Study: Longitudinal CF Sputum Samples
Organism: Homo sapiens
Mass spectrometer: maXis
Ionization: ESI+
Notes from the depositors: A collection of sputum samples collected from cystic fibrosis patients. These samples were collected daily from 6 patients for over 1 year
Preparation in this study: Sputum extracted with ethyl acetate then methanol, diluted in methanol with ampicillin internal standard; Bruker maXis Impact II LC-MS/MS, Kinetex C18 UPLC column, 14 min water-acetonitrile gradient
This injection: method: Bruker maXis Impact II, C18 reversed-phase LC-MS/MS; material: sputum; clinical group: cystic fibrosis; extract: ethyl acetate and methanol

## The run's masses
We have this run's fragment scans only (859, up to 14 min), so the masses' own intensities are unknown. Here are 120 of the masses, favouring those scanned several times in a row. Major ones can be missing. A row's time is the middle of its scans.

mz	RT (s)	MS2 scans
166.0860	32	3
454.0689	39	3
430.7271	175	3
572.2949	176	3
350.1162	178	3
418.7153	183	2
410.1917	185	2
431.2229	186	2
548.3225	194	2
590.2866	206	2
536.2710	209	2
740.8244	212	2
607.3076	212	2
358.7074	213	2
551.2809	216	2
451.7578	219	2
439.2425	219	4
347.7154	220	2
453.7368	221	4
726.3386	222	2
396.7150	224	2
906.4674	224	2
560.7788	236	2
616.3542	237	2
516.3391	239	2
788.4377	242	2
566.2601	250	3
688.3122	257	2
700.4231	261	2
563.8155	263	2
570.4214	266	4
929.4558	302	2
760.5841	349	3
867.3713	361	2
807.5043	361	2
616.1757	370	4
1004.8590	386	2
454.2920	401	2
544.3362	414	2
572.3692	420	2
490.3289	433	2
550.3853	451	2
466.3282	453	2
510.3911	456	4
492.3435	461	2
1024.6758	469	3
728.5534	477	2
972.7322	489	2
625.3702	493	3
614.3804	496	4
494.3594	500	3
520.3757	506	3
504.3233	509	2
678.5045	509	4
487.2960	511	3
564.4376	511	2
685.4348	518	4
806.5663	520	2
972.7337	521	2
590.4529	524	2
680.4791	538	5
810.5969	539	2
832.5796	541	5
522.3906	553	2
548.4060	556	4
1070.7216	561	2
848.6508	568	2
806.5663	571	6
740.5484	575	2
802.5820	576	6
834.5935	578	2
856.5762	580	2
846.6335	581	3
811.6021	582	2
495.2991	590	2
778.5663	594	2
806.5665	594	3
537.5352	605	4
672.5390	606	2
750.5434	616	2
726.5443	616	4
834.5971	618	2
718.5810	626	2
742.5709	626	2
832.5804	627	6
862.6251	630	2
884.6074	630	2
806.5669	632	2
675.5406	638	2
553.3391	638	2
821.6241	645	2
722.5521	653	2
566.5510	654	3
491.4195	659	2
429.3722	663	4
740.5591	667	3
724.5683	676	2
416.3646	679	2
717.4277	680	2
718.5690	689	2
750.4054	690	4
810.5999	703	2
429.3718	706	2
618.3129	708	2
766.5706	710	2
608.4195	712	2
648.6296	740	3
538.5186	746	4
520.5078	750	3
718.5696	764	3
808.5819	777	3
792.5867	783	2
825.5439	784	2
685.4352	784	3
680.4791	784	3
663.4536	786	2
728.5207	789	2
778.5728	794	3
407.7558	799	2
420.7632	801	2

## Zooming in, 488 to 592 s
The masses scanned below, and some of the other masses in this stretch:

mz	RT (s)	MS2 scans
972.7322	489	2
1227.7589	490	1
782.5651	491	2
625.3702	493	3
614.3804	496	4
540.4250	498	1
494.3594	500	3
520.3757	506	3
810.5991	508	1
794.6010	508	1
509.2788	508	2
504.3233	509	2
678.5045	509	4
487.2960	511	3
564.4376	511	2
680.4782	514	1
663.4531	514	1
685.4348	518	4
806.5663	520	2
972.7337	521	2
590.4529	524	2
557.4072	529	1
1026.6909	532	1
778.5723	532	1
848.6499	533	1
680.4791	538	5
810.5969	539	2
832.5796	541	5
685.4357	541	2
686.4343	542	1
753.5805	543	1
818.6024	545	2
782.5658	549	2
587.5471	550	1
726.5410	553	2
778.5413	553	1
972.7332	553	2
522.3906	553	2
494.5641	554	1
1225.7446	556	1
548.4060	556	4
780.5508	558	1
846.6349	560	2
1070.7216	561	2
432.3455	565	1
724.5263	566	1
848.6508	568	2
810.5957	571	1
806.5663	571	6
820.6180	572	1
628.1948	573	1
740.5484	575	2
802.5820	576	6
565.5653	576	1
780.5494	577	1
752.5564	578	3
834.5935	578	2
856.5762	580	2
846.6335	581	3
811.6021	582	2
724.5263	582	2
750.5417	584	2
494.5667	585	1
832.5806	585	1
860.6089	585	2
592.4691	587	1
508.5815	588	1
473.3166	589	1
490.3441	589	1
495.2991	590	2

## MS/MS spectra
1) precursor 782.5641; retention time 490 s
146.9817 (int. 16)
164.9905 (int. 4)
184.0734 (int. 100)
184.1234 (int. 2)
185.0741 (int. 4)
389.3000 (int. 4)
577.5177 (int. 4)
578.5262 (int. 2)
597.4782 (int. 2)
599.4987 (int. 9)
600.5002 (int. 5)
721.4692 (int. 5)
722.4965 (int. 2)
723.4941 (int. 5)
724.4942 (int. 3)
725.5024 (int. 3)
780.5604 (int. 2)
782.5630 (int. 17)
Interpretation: Composition C42H82NNaO8P+; not identified further. Confidence 0.97. Likely class: Glycerophospholipids.

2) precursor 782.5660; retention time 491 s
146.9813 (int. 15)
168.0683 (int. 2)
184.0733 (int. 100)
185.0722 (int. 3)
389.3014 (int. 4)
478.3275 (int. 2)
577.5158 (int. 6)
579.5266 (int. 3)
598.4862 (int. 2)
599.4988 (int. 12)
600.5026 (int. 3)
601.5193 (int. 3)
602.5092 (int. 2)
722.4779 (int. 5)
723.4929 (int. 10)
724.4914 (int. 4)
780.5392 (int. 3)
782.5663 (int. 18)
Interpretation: Composition C42H82NNaO8P+; not identified further. Confidence 0.97. Likely class: Glycerophospholipids.

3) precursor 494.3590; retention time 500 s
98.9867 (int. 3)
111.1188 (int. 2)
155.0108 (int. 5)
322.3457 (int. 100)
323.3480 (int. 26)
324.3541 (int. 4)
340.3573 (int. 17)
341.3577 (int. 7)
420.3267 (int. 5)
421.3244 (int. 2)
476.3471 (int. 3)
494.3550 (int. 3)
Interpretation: [M+H]+ of LPE O-20:1, C25H52NO6P; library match, given at the level the spectrum supports. The chain is known only by its carbons and double bonds. Compound class: ether lysophosphatidylethanolamine.

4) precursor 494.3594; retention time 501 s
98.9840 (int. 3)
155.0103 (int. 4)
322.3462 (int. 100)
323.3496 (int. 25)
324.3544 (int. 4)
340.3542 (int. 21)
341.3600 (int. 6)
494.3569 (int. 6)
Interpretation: Lipid LPE O-20:1 (C25H52NO6P, [M+H]+), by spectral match. Class: ether lysophosphatidylethanolamine.

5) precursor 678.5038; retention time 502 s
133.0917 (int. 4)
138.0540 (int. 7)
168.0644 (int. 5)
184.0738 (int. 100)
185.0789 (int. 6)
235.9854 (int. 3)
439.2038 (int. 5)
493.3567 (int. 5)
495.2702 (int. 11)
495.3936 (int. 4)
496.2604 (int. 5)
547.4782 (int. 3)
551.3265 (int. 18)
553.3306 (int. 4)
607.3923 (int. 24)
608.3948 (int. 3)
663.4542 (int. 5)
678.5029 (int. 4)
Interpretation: phosphatidylcholine; PC 28:0; C36H72NO8P; [M+H]+.

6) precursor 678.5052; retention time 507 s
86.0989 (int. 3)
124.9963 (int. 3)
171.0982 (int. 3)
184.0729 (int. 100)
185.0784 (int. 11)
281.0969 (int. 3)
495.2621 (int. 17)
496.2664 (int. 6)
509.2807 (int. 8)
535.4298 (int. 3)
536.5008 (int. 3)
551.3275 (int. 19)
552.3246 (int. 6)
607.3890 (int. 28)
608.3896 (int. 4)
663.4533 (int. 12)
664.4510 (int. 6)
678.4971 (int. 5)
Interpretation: phosphatidylcholine; PC 28:0; C36H72NO8P; [M+H]+.

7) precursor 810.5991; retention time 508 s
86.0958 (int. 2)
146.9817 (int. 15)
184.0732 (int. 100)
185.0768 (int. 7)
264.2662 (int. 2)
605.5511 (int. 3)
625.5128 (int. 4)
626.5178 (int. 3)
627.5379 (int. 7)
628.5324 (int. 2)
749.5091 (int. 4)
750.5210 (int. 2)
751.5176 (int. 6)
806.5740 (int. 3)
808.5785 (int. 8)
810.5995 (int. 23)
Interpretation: Likely formula C46H84NO8P ([M+H]+, ion C46H85NO8P+). Confidence 0.92. Likely class: Glycerophospholipids.

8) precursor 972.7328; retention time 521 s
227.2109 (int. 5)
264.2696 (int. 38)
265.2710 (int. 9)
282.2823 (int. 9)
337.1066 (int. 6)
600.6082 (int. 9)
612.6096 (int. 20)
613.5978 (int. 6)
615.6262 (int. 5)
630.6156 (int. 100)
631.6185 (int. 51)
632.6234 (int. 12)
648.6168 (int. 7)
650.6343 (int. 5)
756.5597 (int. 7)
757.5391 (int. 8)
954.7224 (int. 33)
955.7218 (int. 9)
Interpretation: Likely formula C54H101NO13 ([M+H]+, ion C54H102NO13+). Confidence 0.94. Likely class: Sphingolipids.

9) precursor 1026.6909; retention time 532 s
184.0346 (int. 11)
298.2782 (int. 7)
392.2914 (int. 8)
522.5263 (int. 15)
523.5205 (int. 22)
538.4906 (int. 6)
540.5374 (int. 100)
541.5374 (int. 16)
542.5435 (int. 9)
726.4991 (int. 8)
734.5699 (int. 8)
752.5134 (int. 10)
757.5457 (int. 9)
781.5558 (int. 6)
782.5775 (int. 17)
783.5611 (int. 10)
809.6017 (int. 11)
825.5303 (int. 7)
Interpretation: Tentative composition C52H100NO18+. Much of the strong signal is not assigned to this ion.

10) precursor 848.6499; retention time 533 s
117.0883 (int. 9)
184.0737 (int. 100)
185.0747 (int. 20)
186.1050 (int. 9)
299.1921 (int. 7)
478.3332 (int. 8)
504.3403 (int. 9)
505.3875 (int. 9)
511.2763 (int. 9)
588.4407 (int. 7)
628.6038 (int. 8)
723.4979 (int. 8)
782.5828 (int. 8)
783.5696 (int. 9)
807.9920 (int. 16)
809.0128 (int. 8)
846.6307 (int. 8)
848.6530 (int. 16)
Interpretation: Level 3: PC O-42:6 | C50H90NO7P | [M+H]+. Only the total of carbons and double bonds is known.

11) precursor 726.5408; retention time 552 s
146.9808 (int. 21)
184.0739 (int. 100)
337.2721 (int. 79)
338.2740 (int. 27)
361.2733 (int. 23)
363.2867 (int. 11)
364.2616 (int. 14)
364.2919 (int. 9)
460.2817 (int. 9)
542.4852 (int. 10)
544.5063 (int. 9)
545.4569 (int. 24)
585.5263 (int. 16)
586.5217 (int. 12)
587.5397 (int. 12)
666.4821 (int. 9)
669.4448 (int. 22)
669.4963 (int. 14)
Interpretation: Tentative composition C41H77NO7P+. Confidence 0.79. Likely class: Glycerophospholipids.

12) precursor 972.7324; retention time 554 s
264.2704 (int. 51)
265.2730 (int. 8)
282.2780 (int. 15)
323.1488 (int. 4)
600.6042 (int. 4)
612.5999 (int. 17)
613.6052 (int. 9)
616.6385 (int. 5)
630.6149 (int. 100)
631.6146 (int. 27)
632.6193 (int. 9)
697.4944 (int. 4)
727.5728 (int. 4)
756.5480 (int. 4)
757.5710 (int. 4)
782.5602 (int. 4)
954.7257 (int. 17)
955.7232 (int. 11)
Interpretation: Composition C54H102NO13+; not identified further.

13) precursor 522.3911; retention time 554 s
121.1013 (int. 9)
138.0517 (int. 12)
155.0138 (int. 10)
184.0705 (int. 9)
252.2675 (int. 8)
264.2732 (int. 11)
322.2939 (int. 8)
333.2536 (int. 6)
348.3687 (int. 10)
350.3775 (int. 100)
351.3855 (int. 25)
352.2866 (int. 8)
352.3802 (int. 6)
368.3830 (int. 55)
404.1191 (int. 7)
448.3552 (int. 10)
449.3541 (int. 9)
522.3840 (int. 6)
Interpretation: Tentative composition C27H57NO6P+. This scan alone may not settle the call. Confidence 0.83.

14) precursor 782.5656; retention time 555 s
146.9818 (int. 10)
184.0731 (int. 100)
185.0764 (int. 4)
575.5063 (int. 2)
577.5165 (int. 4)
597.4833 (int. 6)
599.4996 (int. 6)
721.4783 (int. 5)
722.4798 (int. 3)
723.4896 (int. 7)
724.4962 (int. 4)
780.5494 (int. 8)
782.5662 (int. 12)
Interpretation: Tentative composition C42H82NNaO8P+. Confidence 0.64. Likely class: Glycerophospholipids.

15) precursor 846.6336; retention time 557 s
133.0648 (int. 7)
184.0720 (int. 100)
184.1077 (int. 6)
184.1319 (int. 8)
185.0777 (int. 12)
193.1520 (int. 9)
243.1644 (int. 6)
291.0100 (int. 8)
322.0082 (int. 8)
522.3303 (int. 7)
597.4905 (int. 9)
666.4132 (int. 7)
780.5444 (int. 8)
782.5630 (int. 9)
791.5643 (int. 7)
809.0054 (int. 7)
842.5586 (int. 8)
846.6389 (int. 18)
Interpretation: ether phosphatidylcholine; PC O-42:7; C50H88NO7P; [M+H]+.

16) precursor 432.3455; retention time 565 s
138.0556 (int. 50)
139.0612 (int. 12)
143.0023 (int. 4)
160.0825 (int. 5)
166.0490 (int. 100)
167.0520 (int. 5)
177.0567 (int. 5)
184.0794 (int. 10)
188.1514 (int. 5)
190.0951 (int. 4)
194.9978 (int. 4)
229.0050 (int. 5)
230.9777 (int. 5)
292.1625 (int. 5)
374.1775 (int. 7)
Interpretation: Composition C27H46NO3+; not identified further. This scan alone may not settle the call. Confidence 0.95.

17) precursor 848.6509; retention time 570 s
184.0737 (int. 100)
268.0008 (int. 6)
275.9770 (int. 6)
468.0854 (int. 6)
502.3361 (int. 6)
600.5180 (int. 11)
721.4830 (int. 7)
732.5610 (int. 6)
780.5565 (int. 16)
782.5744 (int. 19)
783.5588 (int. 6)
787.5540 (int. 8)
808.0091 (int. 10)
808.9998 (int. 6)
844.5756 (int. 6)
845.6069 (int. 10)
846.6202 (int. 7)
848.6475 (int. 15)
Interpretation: Likely formula C50H90NO7P ([M+H]+, ion C50H91NO7P+). Confidence 0.74. Likely class: Glycerophospholipids.

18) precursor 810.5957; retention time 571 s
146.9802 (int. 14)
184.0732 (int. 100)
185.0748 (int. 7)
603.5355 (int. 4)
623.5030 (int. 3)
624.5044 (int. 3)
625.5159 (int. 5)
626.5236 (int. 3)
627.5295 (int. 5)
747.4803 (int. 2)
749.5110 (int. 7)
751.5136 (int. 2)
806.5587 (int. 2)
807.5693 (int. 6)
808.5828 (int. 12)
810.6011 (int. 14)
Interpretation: Likely formula C46H84NO8P ([M+H]+, ion C46H85NO8P+). Confidence 0.93.

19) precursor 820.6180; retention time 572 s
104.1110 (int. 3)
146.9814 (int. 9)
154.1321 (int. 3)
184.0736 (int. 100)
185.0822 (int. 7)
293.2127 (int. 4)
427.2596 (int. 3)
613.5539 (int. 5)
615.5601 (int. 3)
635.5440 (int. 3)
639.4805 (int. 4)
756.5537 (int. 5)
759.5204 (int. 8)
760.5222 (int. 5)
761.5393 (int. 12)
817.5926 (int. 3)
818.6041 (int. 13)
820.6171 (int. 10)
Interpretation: Tentatively the lipid PC O-40:6 (C48H86NO7P, [M+H]+). Confidence 0.58.

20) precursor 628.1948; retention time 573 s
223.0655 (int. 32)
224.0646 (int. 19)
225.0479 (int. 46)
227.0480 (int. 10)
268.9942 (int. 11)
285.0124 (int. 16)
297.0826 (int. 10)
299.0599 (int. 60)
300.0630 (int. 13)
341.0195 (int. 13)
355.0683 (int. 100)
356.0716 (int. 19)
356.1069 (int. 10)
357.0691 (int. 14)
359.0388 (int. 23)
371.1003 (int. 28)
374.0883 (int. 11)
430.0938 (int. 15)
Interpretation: Reads as siloxane background ion. Confidence 0.95.

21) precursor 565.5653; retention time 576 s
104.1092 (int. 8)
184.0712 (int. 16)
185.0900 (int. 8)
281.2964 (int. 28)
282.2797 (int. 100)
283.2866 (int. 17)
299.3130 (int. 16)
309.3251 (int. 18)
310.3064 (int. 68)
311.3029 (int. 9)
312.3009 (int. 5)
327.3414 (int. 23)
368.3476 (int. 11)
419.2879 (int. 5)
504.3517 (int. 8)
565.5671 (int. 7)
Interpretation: Composition C36H73N2O2+; not identified further. This scan alone may not settle the call.

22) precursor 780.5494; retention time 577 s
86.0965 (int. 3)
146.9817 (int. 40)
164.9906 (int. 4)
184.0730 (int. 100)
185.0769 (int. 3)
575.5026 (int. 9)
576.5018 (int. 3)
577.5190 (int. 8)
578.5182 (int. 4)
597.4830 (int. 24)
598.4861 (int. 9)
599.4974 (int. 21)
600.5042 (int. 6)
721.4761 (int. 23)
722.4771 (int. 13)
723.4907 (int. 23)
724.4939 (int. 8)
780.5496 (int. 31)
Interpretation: Neutral losses: C3H9N to 721.4761. Tentative composition C42H80NNaO8P+. Confidence 0.62.

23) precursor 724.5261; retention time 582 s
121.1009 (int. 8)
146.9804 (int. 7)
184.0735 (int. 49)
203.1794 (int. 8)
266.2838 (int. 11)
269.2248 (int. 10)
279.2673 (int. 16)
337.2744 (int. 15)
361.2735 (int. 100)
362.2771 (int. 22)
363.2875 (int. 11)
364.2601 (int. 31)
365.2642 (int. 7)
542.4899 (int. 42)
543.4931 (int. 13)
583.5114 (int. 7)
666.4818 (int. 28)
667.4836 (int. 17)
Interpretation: Composition C41H75NO7P+; not identified further. Confidence 0.99. Likely class: Glycerophospholipids.

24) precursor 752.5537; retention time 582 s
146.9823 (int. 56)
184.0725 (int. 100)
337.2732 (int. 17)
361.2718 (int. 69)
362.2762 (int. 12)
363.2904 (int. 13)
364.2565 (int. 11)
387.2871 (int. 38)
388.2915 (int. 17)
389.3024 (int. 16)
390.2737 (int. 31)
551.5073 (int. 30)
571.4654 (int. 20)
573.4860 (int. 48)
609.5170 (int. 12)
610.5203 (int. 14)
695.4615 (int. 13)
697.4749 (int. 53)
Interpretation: Composition C41H80NNaO7P+; not identified further. Confidence 0.91. Likely class: Glycerophospholipids. Another ion of the same compound would help confirm this.

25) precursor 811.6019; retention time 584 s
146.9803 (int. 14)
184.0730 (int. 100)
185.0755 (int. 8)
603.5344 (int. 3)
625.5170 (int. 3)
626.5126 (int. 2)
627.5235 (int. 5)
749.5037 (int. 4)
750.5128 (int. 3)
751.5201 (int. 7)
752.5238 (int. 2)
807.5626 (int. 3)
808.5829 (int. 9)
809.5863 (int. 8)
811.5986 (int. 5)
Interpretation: Probably PC 38:4, C46H84NO8P, as [M+H]+. What was isolated is the M+1 isotope of that ion. Confidence 0.87.

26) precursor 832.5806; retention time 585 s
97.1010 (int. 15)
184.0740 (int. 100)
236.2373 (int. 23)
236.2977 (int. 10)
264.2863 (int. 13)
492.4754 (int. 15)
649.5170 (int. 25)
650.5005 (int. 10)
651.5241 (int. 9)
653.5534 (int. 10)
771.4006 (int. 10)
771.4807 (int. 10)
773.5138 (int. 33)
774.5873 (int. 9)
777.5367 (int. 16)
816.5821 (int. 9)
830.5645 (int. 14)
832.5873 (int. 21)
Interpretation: Tentative composition C46H84NNaO8P+. Confidence 0.68. Likely class: Glycerophospholipids.

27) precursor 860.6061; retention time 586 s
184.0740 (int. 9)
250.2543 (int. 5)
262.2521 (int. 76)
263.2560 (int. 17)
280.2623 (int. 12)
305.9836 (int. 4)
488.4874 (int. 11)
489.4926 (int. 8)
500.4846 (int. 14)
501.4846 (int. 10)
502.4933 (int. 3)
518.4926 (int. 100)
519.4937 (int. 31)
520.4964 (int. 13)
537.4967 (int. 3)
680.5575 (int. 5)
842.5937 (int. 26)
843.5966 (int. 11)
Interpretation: Tentatively the lipid Hex2Cer 34:2;O2 (C46H85NO13, [M+H]+). This scan alone may not settle the call. Confidence 0.63.

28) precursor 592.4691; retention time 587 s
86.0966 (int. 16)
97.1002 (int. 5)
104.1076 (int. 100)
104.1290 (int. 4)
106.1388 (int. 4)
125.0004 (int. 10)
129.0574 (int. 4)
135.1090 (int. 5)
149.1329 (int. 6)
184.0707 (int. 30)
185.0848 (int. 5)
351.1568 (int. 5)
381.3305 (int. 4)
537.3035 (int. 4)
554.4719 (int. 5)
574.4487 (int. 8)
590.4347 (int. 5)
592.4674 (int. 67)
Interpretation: Tentatively the lipid LPC O-24:1 (C32H66NO6P, [M+H]+). This scan alone may not settle the call. Confidence 0.69.

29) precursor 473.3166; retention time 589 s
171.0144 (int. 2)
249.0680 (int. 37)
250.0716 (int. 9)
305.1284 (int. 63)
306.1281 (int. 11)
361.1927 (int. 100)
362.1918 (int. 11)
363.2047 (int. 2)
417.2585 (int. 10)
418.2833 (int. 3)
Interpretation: Likely formula C29H45O3P ([M+H]+, ion C29H46O3P+). Confidence 0.86. Likely class: Benzene and substituted derivatives. This scan alone may not settle the call.
Candidates for C29H45O3P [M+H]+, with the chance of each:
  bis(2,4-ditert-butylphenyl) methyl phosphite, COP(Oc1ccc(C(C)(C)C)cc1C(C)(C)C)Oc1ccc(C(C)(C)C)cc1C(C)(C)C 0.24
  CC(C)(C)c1ccc(OP(C)(=O)Oc2ccc(C(C)(C)C)cc2C(C)(C)C)c(C(C)(C)C)c1 0.07
  Cc1cc(C(C)(C)C)c(OP(O)Oc2ccc(C(C)(C)C)cc2C(C)(C)C)c(C(C)(C)C)c1 0.03
  none of these 0.66

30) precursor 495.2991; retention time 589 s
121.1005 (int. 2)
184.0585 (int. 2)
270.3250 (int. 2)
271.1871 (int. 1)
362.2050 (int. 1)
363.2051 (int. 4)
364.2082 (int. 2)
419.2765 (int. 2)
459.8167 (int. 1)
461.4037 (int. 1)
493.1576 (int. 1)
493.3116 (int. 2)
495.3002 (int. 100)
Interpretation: Comes out with scan 29, and together they fit one molecule, C29H45O3P, as [M+H]+ there and [M+Na]+ here. That would make the ion C29H45NaO3P+.

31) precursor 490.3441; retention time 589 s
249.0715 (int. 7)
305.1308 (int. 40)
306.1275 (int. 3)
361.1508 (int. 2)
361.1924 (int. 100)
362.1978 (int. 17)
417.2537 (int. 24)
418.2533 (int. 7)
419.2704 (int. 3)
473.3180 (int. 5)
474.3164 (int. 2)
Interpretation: Elutes with scan 29, and together they fit one molecule, C29H45O3P, as [M+H]+ there and [M+NH4]+ here. That would make the ion C29H49NO3P+.
Candidates for C29H45O3P [M+NH4]+, with the chance of each:
  bis(2,4-ditert-butylphenyl) methyl phosphite, COP(Oc1ccc(C(C)(C)C)cc1C(C)(C)C)Oc1ccc(C(C)(C)C)cc1C(C)(C)C 0.29
  CC(C)(C)c1ccc(OP(C)(=O)Oc2ccc(C(C)(C)C)cc2C(C)(C)C)c(C(C)(C)C)c1 0.08
  none of these 0.63

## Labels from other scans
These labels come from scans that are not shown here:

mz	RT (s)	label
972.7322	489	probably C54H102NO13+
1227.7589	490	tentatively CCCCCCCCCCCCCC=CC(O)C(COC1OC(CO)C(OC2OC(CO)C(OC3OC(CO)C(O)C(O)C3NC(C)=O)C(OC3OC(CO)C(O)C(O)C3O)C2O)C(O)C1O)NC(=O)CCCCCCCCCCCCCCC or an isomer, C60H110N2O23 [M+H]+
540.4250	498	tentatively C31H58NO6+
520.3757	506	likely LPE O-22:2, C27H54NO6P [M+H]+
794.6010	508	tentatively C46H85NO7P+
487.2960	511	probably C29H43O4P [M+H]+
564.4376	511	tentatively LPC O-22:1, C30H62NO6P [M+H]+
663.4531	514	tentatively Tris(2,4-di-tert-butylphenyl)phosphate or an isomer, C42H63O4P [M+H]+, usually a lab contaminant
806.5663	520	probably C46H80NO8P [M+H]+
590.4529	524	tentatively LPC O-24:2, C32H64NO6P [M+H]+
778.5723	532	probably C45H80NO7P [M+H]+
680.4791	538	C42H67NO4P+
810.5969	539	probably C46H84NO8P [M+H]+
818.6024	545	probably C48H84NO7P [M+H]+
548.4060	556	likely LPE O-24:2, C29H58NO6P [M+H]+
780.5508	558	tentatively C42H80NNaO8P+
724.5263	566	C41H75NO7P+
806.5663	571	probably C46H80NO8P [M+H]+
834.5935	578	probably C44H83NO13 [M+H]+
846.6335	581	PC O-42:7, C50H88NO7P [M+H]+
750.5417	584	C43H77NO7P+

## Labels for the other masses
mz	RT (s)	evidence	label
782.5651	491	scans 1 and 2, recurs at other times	C42H82NNaO8P+ (perhaps background, or a peak's tail)
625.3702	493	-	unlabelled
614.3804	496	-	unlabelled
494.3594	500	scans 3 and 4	putatively LPE O-20:1, C25H52NO6P [M+H]+
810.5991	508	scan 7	probably C46H84NO8P [M+H]+
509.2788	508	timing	probably [M+Na]+ of the molecule that gives 487.2960 (C29H43O4P)
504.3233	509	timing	probably [M+NH4]+ of the molecule that gives 487.2960 (C29H43O4P)
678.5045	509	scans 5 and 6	PC 28:0, C36H72NO8P [M+H]+
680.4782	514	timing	probably [M+NH4]+ of the molecule that gives 663.4531 (tentatively Tris(2,4-di-tert-butylphenyl)phosphate or an isomer), usually a lab contaminant
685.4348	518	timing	probably [M+Na]+ of the molecule that gives 663.4531 (tentatively Tris(2,4-di-tert-butylphenyl)phosphate or an isomer), usually a lab contaminant
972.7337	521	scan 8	probably C54H101NO13 [M+H]+
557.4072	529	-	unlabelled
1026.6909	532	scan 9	tentatively C52H100NO18+ (the spectrum may be mixed)
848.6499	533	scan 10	PC O-42:6, C50H90NO7P [M+H]+
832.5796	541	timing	probably [M+Na]+ of the molecule that gives 810.5969 (C46H84NO8P)
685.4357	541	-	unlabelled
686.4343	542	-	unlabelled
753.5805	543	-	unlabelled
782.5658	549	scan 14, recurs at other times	tentatively C42H82NNaO8P+ (perhaps background, or a peak's tail)
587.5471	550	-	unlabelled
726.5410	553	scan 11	tentatively C41H77NO7P+
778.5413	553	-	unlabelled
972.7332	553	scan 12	probably C54H102NO13+
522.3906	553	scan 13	tentatively C27H57NO6P+
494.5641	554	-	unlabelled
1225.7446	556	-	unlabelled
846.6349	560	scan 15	PC O-42:7, C50H88NO7P [M+H]+
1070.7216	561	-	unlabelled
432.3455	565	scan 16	probably C27H46NO3+
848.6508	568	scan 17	probably C50H90NO7P [M+H]+
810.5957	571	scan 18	probably C46H84NO8P [M+H]+
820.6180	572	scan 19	tentatively PC O-40:6, C48H86NO7P [M+H]+
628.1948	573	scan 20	probably a siloxane background ion
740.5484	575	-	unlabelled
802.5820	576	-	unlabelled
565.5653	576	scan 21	probably C36H73N2O2+
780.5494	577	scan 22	tentatively C42H80NNaO8P+
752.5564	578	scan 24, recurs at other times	probably C41H80NNaO7P+ (perhaps background, or a peak's tail)
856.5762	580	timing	probably [M+Na]+ of the molecule that gives 834.5935 (C44H83NO13)
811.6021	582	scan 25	perhaps an isotope peak of C46H85NO8P+
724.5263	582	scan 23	C41H75NO7P+
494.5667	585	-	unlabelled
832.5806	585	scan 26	tentatively C46H84NNaO8P+
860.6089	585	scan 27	tentatively Hex2Cer 34:2;O2, C46H85NO13 [M+H]+
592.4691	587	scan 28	tentatively LPC O-24:1, C32H66NO6P [M+H]+
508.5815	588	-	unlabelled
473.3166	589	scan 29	probably C29H45O3P [M+H]+
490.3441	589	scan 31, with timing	probably [M+NH4]+ of the molecule that gives 473.3166 (C29H45O3P)
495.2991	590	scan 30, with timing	probably [M+Na]+ of the molecule that gives 473.3166 (C29H45O3P)

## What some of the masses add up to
- At 511 s, 3 masses probably come from one molecule, C29H43O4P: 487.2960 [M+H]+, 509.2788 [M+Na]+ and 504.3233 [M+NH4]+.
- At 514 s, 3 masses probably come from one molecule, tentatively Tris(2,4-di-tert-butylphenyl)phosphate or an isomer (C42H63O4P), usually a lab contaminant: 663.4531 [M+H]+, 685.4348 [M+Na]+ and 680.4782 [M+NH4]+.
- At 539 s, 2 masses probably come from one molecule, C46H84NO8P: 810.5969 [M+H]+ and 832.5796 [M+Na]+.
- At 578 s, 2 masses probably come from one molecule, C44H83NO13: 834.5935 [M+H]+ and 856.5762 [M+Na]+.
- At 589 s, 3 masses probably come from one molecule, C29H45O3P: 473.3166 [M+H]+, 495.2991 [M+Na]+ and 490.3441 [M+NH4]+.